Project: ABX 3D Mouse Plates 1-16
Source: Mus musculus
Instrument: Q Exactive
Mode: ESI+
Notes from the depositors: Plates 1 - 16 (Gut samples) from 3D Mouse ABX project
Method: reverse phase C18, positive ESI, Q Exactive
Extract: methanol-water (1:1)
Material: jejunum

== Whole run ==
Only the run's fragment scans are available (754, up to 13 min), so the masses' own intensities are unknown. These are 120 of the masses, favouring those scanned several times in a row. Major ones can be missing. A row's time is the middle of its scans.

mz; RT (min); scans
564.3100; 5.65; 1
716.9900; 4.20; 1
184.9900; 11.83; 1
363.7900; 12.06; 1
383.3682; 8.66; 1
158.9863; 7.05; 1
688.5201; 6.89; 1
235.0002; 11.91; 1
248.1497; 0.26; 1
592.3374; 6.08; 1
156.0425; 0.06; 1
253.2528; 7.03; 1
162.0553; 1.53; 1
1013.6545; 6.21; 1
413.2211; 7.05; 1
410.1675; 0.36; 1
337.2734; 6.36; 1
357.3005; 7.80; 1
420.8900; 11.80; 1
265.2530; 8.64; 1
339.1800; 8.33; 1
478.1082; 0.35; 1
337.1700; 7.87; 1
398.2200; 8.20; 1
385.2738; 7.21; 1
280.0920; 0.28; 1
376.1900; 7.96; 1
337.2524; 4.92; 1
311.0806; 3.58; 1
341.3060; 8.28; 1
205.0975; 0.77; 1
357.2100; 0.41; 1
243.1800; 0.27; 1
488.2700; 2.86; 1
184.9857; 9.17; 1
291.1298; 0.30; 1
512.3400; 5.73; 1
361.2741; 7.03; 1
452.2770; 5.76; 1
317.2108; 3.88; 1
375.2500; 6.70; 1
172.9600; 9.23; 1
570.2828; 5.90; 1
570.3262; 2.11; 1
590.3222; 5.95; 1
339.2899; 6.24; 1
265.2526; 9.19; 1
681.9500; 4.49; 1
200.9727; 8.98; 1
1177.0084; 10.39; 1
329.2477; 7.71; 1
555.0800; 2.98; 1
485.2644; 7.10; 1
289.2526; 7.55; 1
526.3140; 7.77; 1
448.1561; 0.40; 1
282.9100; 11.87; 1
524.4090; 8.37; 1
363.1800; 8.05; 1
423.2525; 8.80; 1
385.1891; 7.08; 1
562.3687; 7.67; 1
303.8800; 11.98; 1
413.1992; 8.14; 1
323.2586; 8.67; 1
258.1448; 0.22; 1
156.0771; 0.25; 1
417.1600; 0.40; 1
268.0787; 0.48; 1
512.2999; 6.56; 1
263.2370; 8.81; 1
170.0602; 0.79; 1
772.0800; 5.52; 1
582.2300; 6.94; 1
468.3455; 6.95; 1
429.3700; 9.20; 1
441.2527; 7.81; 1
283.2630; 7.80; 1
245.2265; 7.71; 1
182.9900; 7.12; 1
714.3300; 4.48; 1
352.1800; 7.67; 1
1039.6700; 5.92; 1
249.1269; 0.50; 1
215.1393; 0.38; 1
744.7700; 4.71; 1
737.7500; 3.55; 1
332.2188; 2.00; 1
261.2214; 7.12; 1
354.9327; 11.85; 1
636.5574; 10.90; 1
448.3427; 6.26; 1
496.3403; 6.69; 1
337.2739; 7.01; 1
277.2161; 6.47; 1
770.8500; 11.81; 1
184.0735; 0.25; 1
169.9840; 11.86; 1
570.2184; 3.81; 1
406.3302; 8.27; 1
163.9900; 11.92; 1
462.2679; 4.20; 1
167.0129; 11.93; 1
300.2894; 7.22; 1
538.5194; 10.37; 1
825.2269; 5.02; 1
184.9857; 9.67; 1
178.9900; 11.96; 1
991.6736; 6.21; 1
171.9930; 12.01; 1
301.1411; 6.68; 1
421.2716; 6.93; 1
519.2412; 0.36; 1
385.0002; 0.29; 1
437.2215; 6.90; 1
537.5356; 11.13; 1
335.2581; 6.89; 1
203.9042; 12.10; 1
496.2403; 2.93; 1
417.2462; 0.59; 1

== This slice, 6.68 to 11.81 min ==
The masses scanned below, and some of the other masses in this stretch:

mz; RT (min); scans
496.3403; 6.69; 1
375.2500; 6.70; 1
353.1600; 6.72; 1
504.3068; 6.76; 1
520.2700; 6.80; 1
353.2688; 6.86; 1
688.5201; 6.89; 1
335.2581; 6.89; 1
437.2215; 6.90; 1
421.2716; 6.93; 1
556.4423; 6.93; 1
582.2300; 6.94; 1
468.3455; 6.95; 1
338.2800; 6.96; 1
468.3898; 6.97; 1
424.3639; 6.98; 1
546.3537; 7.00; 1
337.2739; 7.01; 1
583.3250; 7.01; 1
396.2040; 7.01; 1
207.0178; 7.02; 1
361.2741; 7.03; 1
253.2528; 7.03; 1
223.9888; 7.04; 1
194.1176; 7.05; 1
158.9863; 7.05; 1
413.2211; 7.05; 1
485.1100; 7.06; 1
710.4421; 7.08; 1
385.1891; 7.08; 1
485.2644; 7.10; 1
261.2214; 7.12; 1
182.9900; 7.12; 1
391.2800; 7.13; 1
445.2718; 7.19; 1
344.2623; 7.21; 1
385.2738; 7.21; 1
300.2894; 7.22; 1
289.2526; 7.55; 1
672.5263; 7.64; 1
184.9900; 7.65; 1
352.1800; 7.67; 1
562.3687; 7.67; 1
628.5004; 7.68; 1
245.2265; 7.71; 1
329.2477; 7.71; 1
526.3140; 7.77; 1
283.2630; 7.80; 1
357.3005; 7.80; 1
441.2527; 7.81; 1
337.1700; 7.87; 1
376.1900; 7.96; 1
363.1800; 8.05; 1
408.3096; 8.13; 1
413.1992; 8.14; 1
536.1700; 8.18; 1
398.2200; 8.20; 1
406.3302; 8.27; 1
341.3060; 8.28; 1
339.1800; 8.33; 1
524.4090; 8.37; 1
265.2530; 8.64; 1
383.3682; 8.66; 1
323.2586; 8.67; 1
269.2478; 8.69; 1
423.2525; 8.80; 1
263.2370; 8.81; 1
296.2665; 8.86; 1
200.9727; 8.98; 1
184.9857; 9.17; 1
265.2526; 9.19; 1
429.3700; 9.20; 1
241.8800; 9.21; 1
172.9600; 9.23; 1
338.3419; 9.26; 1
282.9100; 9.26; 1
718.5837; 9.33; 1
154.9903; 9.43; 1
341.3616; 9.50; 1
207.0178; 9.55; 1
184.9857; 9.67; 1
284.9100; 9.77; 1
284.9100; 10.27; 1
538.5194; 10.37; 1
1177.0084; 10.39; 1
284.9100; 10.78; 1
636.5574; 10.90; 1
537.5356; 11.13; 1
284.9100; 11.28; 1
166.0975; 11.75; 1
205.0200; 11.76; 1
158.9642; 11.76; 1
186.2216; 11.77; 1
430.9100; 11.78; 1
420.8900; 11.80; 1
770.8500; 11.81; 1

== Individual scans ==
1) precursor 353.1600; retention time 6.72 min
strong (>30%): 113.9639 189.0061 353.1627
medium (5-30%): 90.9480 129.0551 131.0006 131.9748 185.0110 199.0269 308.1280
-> Small ions: 129.0551 C6H9O3+. No confident formula. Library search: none.

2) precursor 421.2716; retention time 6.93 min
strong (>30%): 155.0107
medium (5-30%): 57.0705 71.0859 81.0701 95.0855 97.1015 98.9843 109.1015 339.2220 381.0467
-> Best ion formula, uncertain: C21H42O6P+. Likely class: Glycerophospholipids.
Fragment ions:
  57.0705 C4H9+
  71.0859 C5H11+
  81.0701 C6H9+
  95.0855 C7H11+
  97.1015 C7H13+
  98.9843 H4O4P+
  109.1015 C8H13+
  155.0107 C3H8O5P+
Structure candidates for C21H41O6P [M+H]+, most likely first:
  0.41 CPA(18:0/0:0), CCCCCCCCCCCCCCCCCC(=O)OCC1COP(=O)(O)O1
  0.59 other

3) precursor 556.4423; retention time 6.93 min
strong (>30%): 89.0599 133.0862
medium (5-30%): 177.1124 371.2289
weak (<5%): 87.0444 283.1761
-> [M+NH4]+ of C28H58O9; probably Octaethylene glycol monododecyl ether, CCCCCCCCCCCCOCCOCCOCCOCCOCCOCCOCCOCCO or a near isomer.
Fragment ions:
  89.0599 C4H9O2+
  133.0862 C6H13O3+
  177.1124 C8H17O4+
  283.1761 C12H27O7+
  371.2289 C16H35O9+

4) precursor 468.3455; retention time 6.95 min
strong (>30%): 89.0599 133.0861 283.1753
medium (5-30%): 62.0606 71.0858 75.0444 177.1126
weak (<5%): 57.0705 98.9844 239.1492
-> A weak lead: LPE O-18:0, C23H50NO6P, [M+H]+.
Fragment ions:
  57.0705 C4H9+
  62.0606 C2H8NO+
  71.0858 C5H11+
  75.0444 C3H7O2+

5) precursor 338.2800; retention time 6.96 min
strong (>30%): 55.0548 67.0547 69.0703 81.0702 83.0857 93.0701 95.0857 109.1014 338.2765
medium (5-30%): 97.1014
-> Candidate ion formulas, none certain: C19H36N3O2+, score 0.56. Assuming C19H36N3O2+: peaks explained: 109.1014 C8H13+, 97.1014 C7H13+, 95.0857 C7H11+, 93.0701 C7H9+, 83.0857 C6H11+, 81.0702 C6H9+, 69.0703 C5H9+, 67.0547 C5H7+, 55.0548 C4H7+. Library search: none.

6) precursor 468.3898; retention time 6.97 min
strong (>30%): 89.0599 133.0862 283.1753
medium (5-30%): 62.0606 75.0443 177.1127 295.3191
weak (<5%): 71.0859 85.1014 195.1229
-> Likely formula C24H50O7 ([M+NH4]+, ion C24H54NO7+). Likely class: Organooxygen compounds.
Fragment ions:
  71.0859 C5H11+
  75.0443 C3H7O2+
  283.1753 C12H27O7+
Structure candidates for C24H50O7 [M+NH4]+, most likely first:
  0.15 Hexaethylene glycol monododecyl ether, CCCCCCCCCCCCOCCOCCOCCOCCOCCOCCO
  0.05 CCCCCCCCCCC(C)OCCOCCOCCOCCOCCOCCO (in silico)
  0.04 CCCCCCCC(CCCC)OCCOCCOCCOCCOCCOCCO
  0.76 other

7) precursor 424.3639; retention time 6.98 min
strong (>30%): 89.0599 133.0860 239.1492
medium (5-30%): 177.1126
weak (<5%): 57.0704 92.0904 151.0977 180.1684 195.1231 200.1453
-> [M+NH4]+ of C22H46O6; probably Laureth-5, CCCCCCCCCCCCOCCOCCOCCOCCOCCO or a near isomer. Likely class: Organooxygen compounds.
Fragment ions:
  239.1492 C10H23O6+
Structure candidates for C22H46O6 [M+NH4]+, most likely first:
  0.49 Laureth-5, CCCCCCCCCCCCOCCOCCOCCOCCOCCO
  0.17 CCCCCCCCCCC(C)OCCOCCOCCOCCOCCO
  0.09 CCCCCCCCCC(CC)OCCOCCOCCOCCOCCO
  0.04 CCCCCCCC(CCCC)OCCOCCOCCOCCOCCO
  0.21 other

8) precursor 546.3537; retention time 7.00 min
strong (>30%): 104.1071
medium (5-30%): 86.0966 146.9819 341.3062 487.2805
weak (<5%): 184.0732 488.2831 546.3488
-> Likely formula C26H54NO7P ([M+Na]+, ion C26H54NNaO7P+). Likely class: Glycerophospholipids.
Fragment ions:
  86.0966 C5H12N+
  104.1071 C5H14NO+
  146.9819 C2H5NaO4P+
  341.3062 C21H41O3+
  487.2805 C23H45NaO7P+
  546.3488 precursor

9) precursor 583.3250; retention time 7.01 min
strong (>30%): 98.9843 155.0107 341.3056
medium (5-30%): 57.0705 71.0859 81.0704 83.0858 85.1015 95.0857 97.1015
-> Likely the lipid LPI 18:0 (C27H53O12P, [M+H-H2O]+).
Fragment ions:
  57.0705 C4H9+
  71.0859 C5H11+
  81.0704 C6H9+
  83.0858 C6H11+
  85.1015 C6H13+
  95.0857 C7H11+
  97.1015 C7H13+
  98.9843 H4O4P+
  155.0107 C3H8O5P+
  341.3056 C21H41O3+

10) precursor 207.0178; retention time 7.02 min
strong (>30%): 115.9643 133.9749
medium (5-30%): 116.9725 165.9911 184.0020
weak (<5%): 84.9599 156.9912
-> Reads as inorganic or metal-containing ion.

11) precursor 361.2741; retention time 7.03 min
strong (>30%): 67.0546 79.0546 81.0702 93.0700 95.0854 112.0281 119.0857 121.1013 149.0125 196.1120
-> Composition C23H37O3+; not identified further.
Fragment ions:
  67.0546 C5H7+
  79.0546 C6H7+
  81.0702 C6H9+
  93.0700 C7H9+
  95.0854 C7H11+
  119.0857 C9H11+
  121.1013 C9H13+

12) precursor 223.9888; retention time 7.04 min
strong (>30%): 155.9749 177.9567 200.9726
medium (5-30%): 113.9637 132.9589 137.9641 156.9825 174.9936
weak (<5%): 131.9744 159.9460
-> Reads as inorganic or metal-containing ion.

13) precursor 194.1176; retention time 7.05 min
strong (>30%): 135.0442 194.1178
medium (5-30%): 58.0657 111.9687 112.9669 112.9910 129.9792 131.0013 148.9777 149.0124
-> Likely formula C11H16NO2 ([M]+, ion C11H16NO2+).
Fragment ions:
  58.0657 C3H8N+
  135.0442 C8H7O2+
  194.1178 precursor
Structure candidates for C11H16NO2 [M]+, most likely first:
  0.50 (4-carboxyphenyl)methyl-trimethylazanium, C[N+](C)(C)Cc1ccc(C(=O)O)cc1
  0.50 other

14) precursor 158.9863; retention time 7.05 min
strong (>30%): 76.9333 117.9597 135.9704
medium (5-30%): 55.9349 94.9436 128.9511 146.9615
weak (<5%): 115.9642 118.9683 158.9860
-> Reads as inorganic or metal-containing ion.

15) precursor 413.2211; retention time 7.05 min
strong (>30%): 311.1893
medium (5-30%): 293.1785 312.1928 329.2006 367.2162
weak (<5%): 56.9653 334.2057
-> Mass differences fit CH2O2 to 367.2162. Candidate ion formulas, none certain: C19H33N4O4S+, score 0.20. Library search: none.

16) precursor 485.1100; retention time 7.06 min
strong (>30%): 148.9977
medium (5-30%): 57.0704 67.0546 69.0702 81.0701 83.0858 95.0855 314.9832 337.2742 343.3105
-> Small ions: 95.0855 C7H11+, 83.0858 C6H11+, 81.0701 C6H9+, 69.0702 C5H9+, 67.0546 C5H7+, 57.0704 C4H9+. No confident formula. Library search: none.

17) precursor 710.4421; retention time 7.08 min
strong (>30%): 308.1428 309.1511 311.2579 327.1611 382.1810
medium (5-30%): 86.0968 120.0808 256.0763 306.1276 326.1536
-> Small ions: 120.0808 C8H10N+, 86.0968 C5H12N+. Candidate ion formulas, none certain: C45H60NO6+, score 0.27. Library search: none.

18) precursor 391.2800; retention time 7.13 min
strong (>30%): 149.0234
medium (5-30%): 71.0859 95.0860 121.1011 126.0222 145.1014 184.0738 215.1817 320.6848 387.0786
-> Small ions: 145.1014 C11H13+, 121.1011 C9H13+, 95.0860 C7H11+, 71.0859 C5H11+. No confident formula. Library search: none.

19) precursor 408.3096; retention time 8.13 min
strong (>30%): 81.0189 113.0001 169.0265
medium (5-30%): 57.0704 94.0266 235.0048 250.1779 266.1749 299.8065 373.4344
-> Small ions: 57.0704 C4H9+. No confident formula. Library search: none.

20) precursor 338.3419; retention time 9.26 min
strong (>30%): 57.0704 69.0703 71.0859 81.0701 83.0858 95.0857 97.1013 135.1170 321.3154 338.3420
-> Likely formula C22H43NO ([M+H]+, ion C22H44NO+). Likely class: Fatty Acyls.
Fragment ions:
  57.0704 C4H9+
  69.0703 C5H9+
  71.0859 C5H11+
  81.0701 C6H9+
  83.0858 C6H11+
  95.0857 C7H11+
  97.1013 C7H13+
  135.1170 C10H15+
  321.3154 C22H41O+
  338.3420 precursor

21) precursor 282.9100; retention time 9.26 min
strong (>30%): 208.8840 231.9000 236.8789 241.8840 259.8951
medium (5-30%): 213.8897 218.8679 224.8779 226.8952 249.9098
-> Reads as inorganic or metal-containing ion.

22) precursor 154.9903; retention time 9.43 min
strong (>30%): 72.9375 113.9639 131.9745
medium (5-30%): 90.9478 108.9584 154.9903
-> Reads as inorganic or metal-containing ion.

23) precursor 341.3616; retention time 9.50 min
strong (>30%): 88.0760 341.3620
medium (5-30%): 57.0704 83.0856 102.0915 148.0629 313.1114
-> Best ion formula, uncertain: C22H46NO+. The selected precursor is its M+1 isotope peak.

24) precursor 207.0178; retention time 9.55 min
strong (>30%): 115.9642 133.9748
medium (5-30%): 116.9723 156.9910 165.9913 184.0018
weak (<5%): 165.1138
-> Reads as inorganic or metal-containing ion. This scan alone may not settle the call.

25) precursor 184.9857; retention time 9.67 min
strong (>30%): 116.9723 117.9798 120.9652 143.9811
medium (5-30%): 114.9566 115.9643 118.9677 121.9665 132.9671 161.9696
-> Reads as inorganic or metal-containing ion. This scan alone may not settle the call.

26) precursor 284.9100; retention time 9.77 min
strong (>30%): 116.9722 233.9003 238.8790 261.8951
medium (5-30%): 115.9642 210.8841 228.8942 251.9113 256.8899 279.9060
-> Reads as inorganic or metal-containing ion.

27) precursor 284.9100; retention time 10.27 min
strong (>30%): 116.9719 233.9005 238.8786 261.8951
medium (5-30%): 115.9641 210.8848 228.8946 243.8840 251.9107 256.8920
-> Reads as inorganic or metal-containing ion.

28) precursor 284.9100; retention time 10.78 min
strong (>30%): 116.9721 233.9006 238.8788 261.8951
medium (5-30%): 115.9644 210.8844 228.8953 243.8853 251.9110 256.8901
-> Reads as inorganic or metal-containing ion.

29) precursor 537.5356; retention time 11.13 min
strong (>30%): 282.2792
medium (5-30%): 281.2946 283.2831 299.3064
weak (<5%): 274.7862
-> Tentatively N-[2-(hexadecanoylamino)ethyl]hexadecanamide, CCCCCCCCCCCCCCCC(=O)NCCNC(=O)CCCCCCCCCCCCCCC or a related isomer (C34H68N2O2, [M+H]+). Likely class: Fatty Acyls.
Fragment ions:
  281.2946 C18H37N2+
  282.2792 C18H36NO+
  299.3064 C18H39N2O+

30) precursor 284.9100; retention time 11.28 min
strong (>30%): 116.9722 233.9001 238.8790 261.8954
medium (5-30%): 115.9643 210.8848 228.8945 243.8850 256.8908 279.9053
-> Reads as inorganic or metal-containing ion.

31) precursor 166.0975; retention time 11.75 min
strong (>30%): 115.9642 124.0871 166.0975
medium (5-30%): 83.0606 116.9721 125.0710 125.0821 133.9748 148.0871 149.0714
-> Likely formula C8H11N3O ([M+H]+, ion C8H12N3O+). This scan alone may not settle the call.
Fragment ions:
  83.0606 C4H7N2+
  124.0871 C6H10N3+
  125.0710 C6H9N2O+
  148.0871 C8H10N3+
  149.0714 C8H9N2O+
  166.0975 precursor

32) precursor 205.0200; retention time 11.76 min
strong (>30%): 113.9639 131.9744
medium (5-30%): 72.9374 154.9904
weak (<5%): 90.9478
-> Reads as inorganic or metal-containing ion.

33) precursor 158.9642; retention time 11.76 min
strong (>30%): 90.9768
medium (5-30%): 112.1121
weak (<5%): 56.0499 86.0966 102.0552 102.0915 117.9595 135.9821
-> Reads as salt cluster ion.

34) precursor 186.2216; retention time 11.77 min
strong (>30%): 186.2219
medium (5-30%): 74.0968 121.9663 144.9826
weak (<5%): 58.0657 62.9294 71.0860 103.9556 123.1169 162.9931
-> Best ion formula, uncertain: C12H28N+.

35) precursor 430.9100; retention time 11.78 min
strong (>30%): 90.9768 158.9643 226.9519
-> Reads as salt cluster ion.

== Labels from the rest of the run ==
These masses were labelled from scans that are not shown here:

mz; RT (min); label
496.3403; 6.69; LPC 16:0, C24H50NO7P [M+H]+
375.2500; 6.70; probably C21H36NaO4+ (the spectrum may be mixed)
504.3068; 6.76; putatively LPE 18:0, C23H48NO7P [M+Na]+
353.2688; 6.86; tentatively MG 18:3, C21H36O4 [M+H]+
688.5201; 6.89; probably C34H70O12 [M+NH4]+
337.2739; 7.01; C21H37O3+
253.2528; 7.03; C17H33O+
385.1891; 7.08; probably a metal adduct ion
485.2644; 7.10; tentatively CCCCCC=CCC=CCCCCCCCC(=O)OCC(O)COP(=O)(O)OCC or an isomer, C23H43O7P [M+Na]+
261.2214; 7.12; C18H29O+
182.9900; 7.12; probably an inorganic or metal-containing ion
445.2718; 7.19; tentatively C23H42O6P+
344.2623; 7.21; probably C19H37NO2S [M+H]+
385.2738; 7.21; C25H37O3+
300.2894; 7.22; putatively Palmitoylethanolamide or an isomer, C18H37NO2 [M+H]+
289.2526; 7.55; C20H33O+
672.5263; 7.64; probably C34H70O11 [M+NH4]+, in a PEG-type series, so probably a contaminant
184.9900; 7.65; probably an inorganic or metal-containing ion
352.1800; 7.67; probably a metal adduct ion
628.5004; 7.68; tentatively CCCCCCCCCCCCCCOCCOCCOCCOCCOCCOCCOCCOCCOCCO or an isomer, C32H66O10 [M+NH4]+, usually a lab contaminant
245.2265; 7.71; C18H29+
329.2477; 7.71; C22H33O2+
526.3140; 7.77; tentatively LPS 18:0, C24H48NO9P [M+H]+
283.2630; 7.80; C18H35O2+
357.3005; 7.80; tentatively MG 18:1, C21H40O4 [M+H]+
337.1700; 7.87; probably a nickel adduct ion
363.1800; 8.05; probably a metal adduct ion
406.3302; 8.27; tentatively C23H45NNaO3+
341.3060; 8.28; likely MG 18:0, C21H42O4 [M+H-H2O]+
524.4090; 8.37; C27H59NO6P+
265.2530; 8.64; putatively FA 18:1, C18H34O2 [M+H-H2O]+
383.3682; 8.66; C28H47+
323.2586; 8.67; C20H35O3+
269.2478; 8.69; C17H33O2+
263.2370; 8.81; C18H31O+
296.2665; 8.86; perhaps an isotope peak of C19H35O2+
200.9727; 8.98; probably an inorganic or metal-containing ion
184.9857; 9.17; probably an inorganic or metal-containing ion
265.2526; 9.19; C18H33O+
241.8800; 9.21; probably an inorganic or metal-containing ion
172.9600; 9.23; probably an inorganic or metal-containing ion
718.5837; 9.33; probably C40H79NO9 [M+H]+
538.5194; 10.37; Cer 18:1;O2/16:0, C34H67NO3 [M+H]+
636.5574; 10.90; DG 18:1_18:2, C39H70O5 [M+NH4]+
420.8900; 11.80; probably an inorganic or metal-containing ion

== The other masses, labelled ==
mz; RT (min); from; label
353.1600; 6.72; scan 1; unknown
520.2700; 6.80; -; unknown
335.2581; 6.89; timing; probably [M+H-H2O]+ of the molecule that gives 353.2688 (tentatively MG 18:3)
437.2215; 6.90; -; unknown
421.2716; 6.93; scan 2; tentatively C21H42O6P+
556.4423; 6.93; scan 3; likely Octaethylene glycol monododecyl ether or an isomer, C28H58O9 [M+NH4]+, usually a lab contaminant
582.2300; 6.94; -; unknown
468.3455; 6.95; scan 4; tentatively LPE O-18:0, C23H50NO6P [M+H]+
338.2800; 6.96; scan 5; unknown
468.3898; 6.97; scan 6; probably C24H50O7 [M+NH4]+, in a PEG-type series, so probably a contaminant
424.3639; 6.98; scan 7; likely Laureth-5 or an isomer, C22H46O6 [M+NH4]+, usually a lab contaminant
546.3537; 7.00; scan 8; probably C26H54NO7P [M+Na]+
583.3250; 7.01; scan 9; likely LPI 18:0, C27H53O12P [M+H-H2O]+
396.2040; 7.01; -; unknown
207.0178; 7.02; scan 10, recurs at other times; probably an inorganic or metal-containing ion (perhaps background, or a peak's tail)
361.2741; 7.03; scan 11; C23H37O3+
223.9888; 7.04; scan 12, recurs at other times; probably an inorganic or metal-containing ion (perhaps background, or a peak's tail)
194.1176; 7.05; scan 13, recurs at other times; probably C11H16NO2 [M]+ (perhaps background, or a peak's tail)
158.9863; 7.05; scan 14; probably an inorganic or metal-containing ion
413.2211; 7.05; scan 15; unknown
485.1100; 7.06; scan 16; unknown
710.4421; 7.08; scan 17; unknown
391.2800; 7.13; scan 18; unknown
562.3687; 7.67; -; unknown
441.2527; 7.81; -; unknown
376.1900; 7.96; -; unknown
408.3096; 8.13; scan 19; unknown
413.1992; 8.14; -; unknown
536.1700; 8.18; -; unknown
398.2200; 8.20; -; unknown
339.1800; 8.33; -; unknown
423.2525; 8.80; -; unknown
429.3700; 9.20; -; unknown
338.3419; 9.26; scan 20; probably C22H43NO [M+H]+
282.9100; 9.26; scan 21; probably an inorganic or metal-containing ion
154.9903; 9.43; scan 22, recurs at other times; probably an inorganic or metal-containing ion (perhaps background, or a peak's tail)
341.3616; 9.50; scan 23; perhaps an isotope peak of C22H46NO+
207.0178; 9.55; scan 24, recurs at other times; probably an inorganic or metal-containing ion (perhaps background, or a peak's tail)
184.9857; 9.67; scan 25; probably an inorganic or metal-containing ion
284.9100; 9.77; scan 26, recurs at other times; probably an inorganic or metal-containing ion (perhaps background, or a peak's tail)
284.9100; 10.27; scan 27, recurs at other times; probably an inorganic or metal-containing ion (perhaps background, or a peak's tail)
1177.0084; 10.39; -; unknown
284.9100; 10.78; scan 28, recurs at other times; probably an inorganic or metal-containing ion (perhaps background, or a peak's tail)
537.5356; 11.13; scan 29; tentatively N-[2-(hexadecanoylamino)ethyl]hexadecanamide or an isomer, C34H68N2O2 [M+H]+, usually a lab contaminant
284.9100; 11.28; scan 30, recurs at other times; probably an inorganic or metal-containing ion (perhaps background, or a peak's tail)
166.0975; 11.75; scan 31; probably C8H11N3O [M+H]+
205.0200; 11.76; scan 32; probably an inorganic or metal-containing ion
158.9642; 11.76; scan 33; probably a salt cluster ion
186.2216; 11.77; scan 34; tentatively C12H28N+
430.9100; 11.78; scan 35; probably a salt cluster ion
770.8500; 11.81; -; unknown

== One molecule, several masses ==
- At 6.86 min, 2 masses probably come from one molecule, tentatively MG 18:3 (C21H36O4): 353.2688 [M+H]+ and 335.2581 [M+H-H2O]+.